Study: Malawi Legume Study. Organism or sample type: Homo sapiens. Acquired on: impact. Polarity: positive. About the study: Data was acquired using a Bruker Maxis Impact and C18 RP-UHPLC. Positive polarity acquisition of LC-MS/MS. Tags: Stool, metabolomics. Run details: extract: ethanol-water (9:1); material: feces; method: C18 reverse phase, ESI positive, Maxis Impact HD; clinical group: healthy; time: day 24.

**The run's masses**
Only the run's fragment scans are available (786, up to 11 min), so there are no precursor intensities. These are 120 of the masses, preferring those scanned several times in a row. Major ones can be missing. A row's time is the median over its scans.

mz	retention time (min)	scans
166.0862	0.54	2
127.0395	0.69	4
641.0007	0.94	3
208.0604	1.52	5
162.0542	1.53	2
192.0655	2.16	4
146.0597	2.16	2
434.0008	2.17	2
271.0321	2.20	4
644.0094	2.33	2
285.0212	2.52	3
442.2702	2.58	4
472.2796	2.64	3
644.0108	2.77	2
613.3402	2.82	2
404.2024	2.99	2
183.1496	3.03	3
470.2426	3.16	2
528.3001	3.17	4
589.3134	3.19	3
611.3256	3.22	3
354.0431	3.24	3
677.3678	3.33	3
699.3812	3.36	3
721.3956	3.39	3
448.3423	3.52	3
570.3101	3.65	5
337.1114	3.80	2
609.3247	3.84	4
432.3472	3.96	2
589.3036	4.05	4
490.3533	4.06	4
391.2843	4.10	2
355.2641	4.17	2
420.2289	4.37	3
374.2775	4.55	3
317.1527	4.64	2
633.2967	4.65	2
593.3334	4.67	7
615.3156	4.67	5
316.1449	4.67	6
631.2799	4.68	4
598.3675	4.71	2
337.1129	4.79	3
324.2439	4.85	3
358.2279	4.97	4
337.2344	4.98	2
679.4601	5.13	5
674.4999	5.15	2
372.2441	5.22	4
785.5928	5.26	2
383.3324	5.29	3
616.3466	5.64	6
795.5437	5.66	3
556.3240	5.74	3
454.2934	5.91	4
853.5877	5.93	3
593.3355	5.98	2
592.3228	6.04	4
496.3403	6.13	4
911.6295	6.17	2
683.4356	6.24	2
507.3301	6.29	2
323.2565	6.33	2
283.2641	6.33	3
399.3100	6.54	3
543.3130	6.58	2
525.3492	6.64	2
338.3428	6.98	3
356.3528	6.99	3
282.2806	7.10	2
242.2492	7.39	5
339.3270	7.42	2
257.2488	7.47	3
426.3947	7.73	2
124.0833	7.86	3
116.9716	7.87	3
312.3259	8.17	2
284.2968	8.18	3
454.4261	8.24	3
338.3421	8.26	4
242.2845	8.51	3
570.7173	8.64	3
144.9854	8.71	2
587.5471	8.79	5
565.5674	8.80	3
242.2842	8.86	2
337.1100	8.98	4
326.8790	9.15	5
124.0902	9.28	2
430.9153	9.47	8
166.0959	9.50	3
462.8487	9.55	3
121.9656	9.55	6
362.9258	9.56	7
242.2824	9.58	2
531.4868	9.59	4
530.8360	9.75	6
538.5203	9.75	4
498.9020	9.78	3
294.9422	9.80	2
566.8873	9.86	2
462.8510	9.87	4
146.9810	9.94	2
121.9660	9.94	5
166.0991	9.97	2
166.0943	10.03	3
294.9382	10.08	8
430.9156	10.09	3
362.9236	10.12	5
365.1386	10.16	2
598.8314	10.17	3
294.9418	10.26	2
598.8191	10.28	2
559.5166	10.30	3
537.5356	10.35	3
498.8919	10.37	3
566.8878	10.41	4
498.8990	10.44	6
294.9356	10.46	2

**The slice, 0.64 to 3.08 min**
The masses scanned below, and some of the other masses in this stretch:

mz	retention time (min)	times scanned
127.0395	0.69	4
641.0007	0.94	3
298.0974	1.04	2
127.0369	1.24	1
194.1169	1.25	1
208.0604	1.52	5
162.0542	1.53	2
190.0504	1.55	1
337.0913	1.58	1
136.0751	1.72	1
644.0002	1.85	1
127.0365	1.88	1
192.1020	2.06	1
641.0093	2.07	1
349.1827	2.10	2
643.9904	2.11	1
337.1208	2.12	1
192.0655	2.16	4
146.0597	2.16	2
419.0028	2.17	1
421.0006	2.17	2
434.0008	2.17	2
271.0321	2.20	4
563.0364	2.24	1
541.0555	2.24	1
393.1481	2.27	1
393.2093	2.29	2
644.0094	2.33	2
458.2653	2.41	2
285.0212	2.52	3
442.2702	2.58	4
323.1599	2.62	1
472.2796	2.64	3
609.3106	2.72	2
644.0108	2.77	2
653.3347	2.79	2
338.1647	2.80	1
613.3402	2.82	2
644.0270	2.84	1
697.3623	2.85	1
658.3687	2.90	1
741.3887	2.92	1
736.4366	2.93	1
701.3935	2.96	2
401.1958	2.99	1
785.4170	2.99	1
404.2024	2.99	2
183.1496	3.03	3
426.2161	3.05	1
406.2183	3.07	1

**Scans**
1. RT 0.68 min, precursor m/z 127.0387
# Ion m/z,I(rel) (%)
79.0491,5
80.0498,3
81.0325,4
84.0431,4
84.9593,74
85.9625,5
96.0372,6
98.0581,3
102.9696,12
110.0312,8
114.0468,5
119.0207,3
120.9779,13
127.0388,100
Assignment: Ion formula probably C6H7O3+. This scan alone may not settle the call.

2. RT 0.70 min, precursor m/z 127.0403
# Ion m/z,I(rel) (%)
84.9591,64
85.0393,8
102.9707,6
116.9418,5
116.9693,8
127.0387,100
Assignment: Likely inorganic or metal-containing ion. This scan alone may not settle the call. Confidence 0.68.

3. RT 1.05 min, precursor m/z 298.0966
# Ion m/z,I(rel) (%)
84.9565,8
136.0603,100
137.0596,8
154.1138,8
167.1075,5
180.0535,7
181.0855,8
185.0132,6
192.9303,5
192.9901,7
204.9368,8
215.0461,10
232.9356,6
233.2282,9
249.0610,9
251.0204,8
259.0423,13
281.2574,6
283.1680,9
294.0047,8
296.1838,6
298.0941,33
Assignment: Tentatively 5'-methylthioadenosine, CSCC1OC(n2cnc3c(N)ncnc32)C(O)C1O (C11H15N5O3S, [M+H]+). This scan alone may not settle the call. Confidence 0.52.
Peak formulas, by exact mass: m/z 137.0596 C8H9O2+; m/z 185.0132 C5H5N4O2S+; m/z 298.0941 precursor
Possible structures for C11H15N5O3S [M+H]+ (probability): 5'-methylthioadenosine, CSCC1OC(n2cnc3c(N)ncnc32)C(O)C1O: 0.52; CSC1C(O)C(CO)OC1n1cnc2c(N)ncnc21: 0.09; CC1(n2cnc3c(N)ncnc32)OC(CO)C(O)C1S: 0.05; something else: 0.34

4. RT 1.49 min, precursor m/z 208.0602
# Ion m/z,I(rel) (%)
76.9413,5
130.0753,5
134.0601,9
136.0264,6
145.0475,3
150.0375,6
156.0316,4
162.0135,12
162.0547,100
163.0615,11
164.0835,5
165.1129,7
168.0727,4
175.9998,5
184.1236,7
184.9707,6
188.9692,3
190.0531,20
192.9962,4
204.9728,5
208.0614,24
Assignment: Ion C10H10NO4+, likely [M+H]+ of C10H9NO4; structure open. This scan alone may not settle the call. Confidence 0.88.
Peak formulas, by exact mass: m/z 134.0601 C8H8NO+ (loss of C2H2O3); m/z 162.0547 C9H8NO2+ (loss of CH2O2); m/z 208.0614 precursor

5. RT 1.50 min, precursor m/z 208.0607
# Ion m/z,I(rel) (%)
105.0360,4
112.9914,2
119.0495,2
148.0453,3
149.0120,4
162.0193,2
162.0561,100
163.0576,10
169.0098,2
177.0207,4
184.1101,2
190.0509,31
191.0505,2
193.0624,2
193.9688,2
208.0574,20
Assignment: Ion C10H10NO4+, likely [M+H]+ of C10H9NO4; structure open. This scan alone may not settle the call. Confidence 0.88.
Peak formulas, by exact mass: m/z 162.0561 C9H8NO2+ (loss of CH2O2); m/z 190.0509 C10H8NO3+ (loss of H2O)

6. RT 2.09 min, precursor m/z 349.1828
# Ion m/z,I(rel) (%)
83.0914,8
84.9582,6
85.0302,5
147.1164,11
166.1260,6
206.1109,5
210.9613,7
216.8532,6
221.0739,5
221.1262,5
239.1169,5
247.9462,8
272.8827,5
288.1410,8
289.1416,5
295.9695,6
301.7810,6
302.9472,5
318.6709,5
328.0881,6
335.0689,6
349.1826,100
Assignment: Ion formula C14H30NaO8+; adduct and structure open. This ion alone may not settle the call.

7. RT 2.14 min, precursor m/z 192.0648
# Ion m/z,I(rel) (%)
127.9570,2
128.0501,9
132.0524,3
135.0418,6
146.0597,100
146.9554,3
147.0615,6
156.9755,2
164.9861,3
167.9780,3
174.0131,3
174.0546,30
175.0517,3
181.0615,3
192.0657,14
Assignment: Tentatively (2-oxo-2,3-dihydro-1H-indol-3-yl)acetic acid, O=C(O)CC1C(O)=Nc2ccccc21 (C10H9NO3, [M+H]+). This scan alone may not settle the call. Confidence 0.56.
Peak formulas, by exact mass: m/z 128.0501 C9H6N+ (loss of CH2O2 + H2O); m/z 146.0597 C9H8NO+ (loss of CH2O2); m/z 174.0546 C10H8NO2+ (loss of H2O); m/z 192.0657 precursor
Possible structures for C10H9NO3 [M+H]+ (probability): (2-oxo-2,3-dihydro-1H-indol-3-yl)acetic acid, O=C(O)CC1C(O)=Nc2ccccc21: 0.56; 5-hydroxyindole-3-acetic acid, O=C(O)Cc1c[nH]c2ccc(O)cc12: 0.04; something else: 0.40

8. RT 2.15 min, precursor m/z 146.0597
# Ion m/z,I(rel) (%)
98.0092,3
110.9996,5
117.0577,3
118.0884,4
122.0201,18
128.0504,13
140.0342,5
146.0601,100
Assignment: Ion formula probably C9H8NO+. May be an in-source fragment.

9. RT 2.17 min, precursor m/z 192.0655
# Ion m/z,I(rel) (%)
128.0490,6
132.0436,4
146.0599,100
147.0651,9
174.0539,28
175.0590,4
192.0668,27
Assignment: Likely (2-oxo-2,3-dihydro-1H-indol-3-yl)acetic acid, O=C(O)CC1C(O)=Nc2ccccc21 (C10H9NO3, [M+H]+). Confidence 0.78. Class: Indoles and derivatives.
Peak formulas, by exact mass: m/z 128.0490 C9H6N+ (loss of CH2O2 + H2O); m/z 132.0436 C8H6NO+ (loss of C2H4O2); m/z 146.0599 C9H8NO+ (loss of CH2O2); m/z 174.0539 C10H8NO2+ (loss of H2O); m/z 192.0668 precursor
Possible structures for C10H9NO3 [M+H]+ (probability): (2-oxo-2,3-dihydro-1H-indol-3-yl)acetic acid, O=C(O)CC1C(O)=Nc2ccccc21: 0.78; 4-hydroxy-1,2-dihydroquinoline-2-carboxylic acid, O=C(O)C1C=C(O)c2ccccc2N1: 0.03; something else: 0.19

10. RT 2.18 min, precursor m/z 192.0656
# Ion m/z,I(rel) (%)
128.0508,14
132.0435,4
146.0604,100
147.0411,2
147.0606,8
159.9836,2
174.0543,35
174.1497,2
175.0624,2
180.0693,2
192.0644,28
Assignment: Likely (2-oxo-2,3-dihydro-1H-indol-3-yl)acetic acid, O=C(O)CC1C(O)=Nc2ccccc21 (C10H9NO3, [M+H]+). Confidence 0.78. Class: Indoles and derivatives.
Peak formulas, by exact mass: m/z 128.0508 C9H6N+ (loss of CH2O2 + H2O); m/z 132.0435 C8H6NO+ (loss of C2H4O2); m/z 146.0604 C9H8NO+ (loss of CH2O2); m/z 174.0543 C10H8NO2+ (loss of H2O); m/z 192.0644 precursor
Possible structures for C10H9NO3 [M+H]+ (probability): (2-oxo-2,3-dihydro-1H-indol-3-yl)acetic acid, O=C(O)CC1C(O)=Nc2ccccc21: 0.78; 4-hydroxy-1,2-dihydroquinoline-2-carboxylic acid, O=C(O)C1C=C(O)c2ccccc2N1: 0.03; something else: 0.19

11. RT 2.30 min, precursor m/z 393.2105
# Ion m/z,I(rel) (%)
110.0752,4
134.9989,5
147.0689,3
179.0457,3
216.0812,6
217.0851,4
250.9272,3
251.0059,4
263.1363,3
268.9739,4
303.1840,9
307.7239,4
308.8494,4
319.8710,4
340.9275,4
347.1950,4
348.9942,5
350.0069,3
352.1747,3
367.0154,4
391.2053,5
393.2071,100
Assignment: Ion formula C16H34NaO9+; adduct and structure open. This ion alone may not settle the call.

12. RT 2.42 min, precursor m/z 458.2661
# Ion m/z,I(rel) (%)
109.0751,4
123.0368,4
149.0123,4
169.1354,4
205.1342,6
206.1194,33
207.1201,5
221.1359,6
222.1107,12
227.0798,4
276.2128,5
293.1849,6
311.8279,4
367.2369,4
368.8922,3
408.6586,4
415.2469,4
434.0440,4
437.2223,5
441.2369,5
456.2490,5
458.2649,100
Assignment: Ion formula C25H36N3O5+; adduct and structure open. This scan alone may not settle the call.

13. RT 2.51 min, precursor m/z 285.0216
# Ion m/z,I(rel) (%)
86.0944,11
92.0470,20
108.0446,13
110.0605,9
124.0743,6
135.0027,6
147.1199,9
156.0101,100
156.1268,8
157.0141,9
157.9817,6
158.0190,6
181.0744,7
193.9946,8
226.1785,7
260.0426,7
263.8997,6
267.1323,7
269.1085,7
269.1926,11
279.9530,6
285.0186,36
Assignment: Tentatively Sulfaclozine, Nc1ccc(S(=O)(=O)Nc2cncc(Cl)n2)cc1 (C10H9ClN4O2S, [M+H]+). Confidence 0.58. Class: Benzene and substituted derivatives.
Peak formulas, by exact mass: m/z 108.0446 C6H6NO+; m/z 110.0605 C6H8NO+; m/z 157.9817 C6H5ClNS+; m/z 285.0186 precursor
Possible structures for C10H9ClN4O2S [M+H]+ (probability): Sulfaclozine, Nc1ccc(S(=O)(=O)Nc2cncc(Cl)n2)cc1: 0.58; Sulfachloropyridazine, Nc1ccc(S(=O)(=O)Nc2ccc(Cl)nn2)cc1: 0.36; something else: 0.06

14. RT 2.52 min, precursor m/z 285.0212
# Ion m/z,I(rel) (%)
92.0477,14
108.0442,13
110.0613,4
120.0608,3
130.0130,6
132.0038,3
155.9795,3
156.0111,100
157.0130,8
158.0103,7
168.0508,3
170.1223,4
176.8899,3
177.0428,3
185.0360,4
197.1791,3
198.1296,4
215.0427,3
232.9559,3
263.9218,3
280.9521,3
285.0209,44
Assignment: Likely Sulfachloropyridazine, Nc1ccc(S(=O)(=O)Nc2ccc(Cl)nn2)cc1 (C10H9ClN4O2S, [M+H]+). Confidence 0.86. Class: Benzene and substituted derivatives.
Peak formulas, by exact mass: m/z 108.0442 C6H6NO+; m/z 156.0111 C6H6NO2S+; m/z 285.0209 precursor
Possible structures for C10H9ClN4O2S [M+H]+ (probability): Sulfachloropyridazine, Nc1ccc(S(=O)(=O)Nc2ccc(Cl)nn2)cc1: 0.86; Sulfaclozine, Nc1ccc(S(=O)(=O)Nc2cncc(Cl)n2)cc1: 0.04; something else: 0.10

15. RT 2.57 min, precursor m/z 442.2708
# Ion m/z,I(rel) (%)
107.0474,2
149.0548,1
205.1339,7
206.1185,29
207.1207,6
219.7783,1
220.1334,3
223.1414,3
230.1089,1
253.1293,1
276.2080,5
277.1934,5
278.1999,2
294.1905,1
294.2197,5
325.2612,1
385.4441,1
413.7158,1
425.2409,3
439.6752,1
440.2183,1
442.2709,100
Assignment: Ion C25H36N3O4+, likely [M+H]+ of C25H35N3O4; structure open. Confidence 0.84. Class: Phenols.
Peak formulas, by exact mass: m/z 149.0548 C4H9N2O4+; m/z 205.1339 C12H17N2O+; m/z 206.1185 C12H16NO2+; m/z 220.1334 C13H18NO2+; m/z 276.2080 C16H26N3O+; m/z 425.2409 C25H33N2O4+ (loss of NH3); m/z 442.2709 precursor
Possible structures for C25H35N3O4 [M+H]+ (probability): NCCCCN(CCCNC(=O)CCc1ccc(O)cc1)C(=O)CCc1ccc(O)cc1 (in silico): 0.11; O=C(CCc1ccc(O)cc1)NCCCCNCCCNC(=O)CCc1ccc(O)cc1 (in silico): 0.05; something else: 0.84

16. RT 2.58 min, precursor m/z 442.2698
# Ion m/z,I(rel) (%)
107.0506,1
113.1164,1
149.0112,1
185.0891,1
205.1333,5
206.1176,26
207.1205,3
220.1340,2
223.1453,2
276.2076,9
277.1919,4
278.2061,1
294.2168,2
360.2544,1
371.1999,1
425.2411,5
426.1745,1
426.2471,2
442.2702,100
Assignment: Ion C25H36N3O4+, likely [M+H]+ of C25H35N3O4; structure open. Confidence 0.86. Class: Phenols.
Peak formulas, by exact mass: m/z 205.1333 C12H17N2O+; m/z 206.1176 C12H16NO2+; m/z 220.1340 C13H18NO2+; m/z 223.1453 C12H19N2O2+; m/z 276.2076 C16H26N3O+; m/z 277.1919 C16H25N2O2+; m/z 294.2168 C16H28N3O2+; m/z 425.2411 C25H33N2O4+ (loss of NH3); m/z 442.2702 precursor
Possible structures for C25H35N3O4 [M+H]+ (probability): NCCCCN(CCCNC(=O)CCc1ccc(O)cc1)C(=O)CCc1ccc(O)cc1 (in silico): 0.11; O=C(CCc1ccc(O)cc1)NCCCCNCCCNC(=O)CCc1ccc(O)cc1 (in silico): 0.05; something else: 0.84

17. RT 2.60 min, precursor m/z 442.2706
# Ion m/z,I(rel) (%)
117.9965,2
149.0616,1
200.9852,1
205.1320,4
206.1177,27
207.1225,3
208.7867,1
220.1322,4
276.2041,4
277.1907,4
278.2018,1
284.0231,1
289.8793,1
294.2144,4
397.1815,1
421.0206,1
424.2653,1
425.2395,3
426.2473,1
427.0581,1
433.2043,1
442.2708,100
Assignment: Ion C25H36N3O4+, likely [M+H]+ of C25H35N3O4; structure open. Confidence 0.83. Class: Phenols.
Peak formulas, by exact mass: m/z 205.1320 C12H17N2O+; m/z 206.1177 C12H16NO2+; m/z 220.1322 C13H18NO2+; m/z 277.1907 C16H25N2O2+; m/z 442.2708 precursor
Possible structures for C25H35N3O4 [M+H]+ (probability): NCCCCN(CCCNC(=O)CCc1ccc(O)cc1)C(=O)CCc1ccc(O)cc1 (in silico): 0.11; O=C(CCc1ccc(O)cc1)NCCCCNCCCNC(=O)CCc1ccc(O)cc1 (in silico): 0.05; something else: 0.84

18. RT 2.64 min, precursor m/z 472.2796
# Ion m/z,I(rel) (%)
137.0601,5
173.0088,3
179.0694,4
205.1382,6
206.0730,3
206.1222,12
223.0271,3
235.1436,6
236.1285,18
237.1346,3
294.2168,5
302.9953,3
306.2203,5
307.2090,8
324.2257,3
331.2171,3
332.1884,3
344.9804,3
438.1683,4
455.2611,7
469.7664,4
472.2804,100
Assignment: Ion formula C26H38N3O5+; adduct and structure open. This scan alone may not settle the call.

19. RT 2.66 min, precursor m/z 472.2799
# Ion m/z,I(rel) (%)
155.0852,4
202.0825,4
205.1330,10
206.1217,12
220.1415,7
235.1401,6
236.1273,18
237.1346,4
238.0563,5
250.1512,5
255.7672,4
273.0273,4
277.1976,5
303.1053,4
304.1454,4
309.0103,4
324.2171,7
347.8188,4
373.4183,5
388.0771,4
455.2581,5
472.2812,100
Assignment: Ion formula probably C26H38N3O5+. This scan alone may not settle the call.

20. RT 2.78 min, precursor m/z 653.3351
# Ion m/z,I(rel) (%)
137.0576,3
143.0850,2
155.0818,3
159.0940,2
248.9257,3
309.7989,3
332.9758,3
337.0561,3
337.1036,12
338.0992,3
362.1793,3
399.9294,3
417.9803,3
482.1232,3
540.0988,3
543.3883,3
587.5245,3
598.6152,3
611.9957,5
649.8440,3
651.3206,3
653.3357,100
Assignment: Ion formula probably C28H54NaO15+. This ion alone may not settle the call.

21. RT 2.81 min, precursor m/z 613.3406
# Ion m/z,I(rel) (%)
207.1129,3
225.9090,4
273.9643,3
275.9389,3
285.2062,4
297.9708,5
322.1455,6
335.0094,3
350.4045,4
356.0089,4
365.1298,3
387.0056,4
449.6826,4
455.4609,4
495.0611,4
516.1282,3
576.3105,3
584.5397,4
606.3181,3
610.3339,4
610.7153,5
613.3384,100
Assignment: Ion formula probably C26H54NaO14+. This ion alone may not settle the call.

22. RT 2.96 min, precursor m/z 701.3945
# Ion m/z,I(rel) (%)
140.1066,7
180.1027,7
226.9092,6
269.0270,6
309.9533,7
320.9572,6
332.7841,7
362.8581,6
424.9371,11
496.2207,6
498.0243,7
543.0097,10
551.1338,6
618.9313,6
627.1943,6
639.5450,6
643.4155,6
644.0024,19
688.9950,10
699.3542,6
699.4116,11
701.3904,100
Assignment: Ion formula probably C30H62NaO16+. This ion alone may not settle the call.

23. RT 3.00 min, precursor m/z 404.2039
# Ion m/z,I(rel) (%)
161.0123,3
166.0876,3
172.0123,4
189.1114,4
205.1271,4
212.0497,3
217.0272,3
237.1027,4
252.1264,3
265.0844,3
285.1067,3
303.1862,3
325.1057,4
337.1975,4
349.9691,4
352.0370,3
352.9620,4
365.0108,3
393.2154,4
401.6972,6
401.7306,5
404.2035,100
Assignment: Ion formula probably C20H31NNaO6+. This ion alone may not settle the call.

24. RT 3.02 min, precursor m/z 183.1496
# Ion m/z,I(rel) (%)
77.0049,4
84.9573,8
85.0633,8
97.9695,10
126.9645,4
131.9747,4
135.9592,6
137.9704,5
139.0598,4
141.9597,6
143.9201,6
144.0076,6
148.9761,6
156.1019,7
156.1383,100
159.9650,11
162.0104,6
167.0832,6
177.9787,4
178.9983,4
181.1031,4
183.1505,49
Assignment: Ion C10H19N2O+, likely [M+H]+ of C10H18N2O; structure open. Confidence 0.70.
Peak formulas, by exact mass: m/z 156.1383 C9H18NO+ (loss of HCN); m/z 183.1505 precursor

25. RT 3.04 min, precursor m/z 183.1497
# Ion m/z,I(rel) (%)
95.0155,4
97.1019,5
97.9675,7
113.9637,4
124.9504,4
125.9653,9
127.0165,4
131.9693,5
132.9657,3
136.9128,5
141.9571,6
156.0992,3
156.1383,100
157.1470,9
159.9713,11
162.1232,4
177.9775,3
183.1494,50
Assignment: Ion C10H19N2O+, likely [M+H]+ of C10H18N2O; structure open. Confidence 0.89.
Peak formulas, by exact mass: m/z 97.1019 C7H13+ (loss of C3H6N2O); m/z 156.1383 C9H18NO+ (loss of HCN); m/z 183.1494 precursor

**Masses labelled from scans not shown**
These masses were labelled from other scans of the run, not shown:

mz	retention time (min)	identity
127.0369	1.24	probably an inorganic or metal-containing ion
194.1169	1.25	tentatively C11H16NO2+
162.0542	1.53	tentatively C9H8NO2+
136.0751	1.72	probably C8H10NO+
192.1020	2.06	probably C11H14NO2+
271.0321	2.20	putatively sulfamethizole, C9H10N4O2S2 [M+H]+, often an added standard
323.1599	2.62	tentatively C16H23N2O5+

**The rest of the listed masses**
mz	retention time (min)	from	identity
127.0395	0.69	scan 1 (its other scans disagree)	tentatively C6H7O3+
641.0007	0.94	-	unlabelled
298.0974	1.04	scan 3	tentatively 5'-methylthioadenosine, C11H15N5O3S [M+H]+
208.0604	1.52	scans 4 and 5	probably C10H9NO4 [M+H]+
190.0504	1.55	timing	probably [M+H-H2O]+ of the molecule that gives 208.0604 (C10H9NO4)
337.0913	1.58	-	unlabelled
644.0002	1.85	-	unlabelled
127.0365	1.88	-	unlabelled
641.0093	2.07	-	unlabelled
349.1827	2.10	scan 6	probably C14H30NaO8+
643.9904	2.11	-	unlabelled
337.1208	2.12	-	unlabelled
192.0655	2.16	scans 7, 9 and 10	likely (2-oxo-2,3-dihydro-1H-indol-3-yl)acetic acid, C10H9NO3 [M+H]+
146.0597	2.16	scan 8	tentatively C9H8NO+
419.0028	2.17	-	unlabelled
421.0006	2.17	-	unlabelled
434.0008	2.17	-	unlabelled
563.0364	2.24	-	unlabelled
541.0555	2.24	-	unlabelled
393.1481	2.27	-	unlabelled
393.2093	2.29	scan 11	probably C16H34NaO9+
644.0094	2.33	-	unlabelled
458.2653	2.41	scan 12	probably C25H36N3O5+
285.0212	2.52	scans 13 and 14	likely Sulfachloropyridazine, C10H9ClN4O2S [M+H]+, often an added standard
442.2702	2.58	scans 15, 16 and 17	probably C25H35N3O4 [M+H]+
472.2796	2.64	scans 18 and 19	probably C26H38N3O5+
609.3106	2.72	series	likely a PEG-type polymer or detergent, one of a series with steps of C2H4O
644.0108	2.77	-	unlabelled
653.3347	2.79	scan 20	tentatively C28H54NaO15+, in a PEG-type series, so probably a contaminant
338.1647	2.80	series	likely a PEG-type polymer or detergent, one of a series with steps of C2H4O
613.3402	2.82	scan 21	tentatively C26H54NaO14+
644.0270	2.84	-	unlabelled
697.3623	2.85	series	likely a PEG-type polymer or detergent, one of a series with steps of C2H4O
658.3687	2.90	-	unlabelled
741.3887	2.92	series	likely a PEG-type polymer or detergent, one of a series with steps of C2H4O
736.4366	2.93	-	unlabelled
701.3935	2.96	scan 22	tentatively C30H62NaO16+
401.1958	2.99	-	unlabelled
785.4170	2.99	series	likely a PEG-type polymer or detergent, one of a series with steps of C2H4O
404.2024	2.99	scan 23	tentatively C20H31NNaO6+, in a PEG-type series, so probably a contaminant
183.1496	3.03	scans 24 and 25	probably C10H18N2O [M+H]+
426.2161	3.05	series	likely a PEG-type polymer or detergent, one of a series with steps of C2H4O
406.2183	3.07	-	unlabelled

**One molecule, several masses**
- At 1.52 min, 2 masses probably come from one molecule, C10H9NO4: 208.0604 [M+H]+ and 190.0504 [M+H-H2O]+.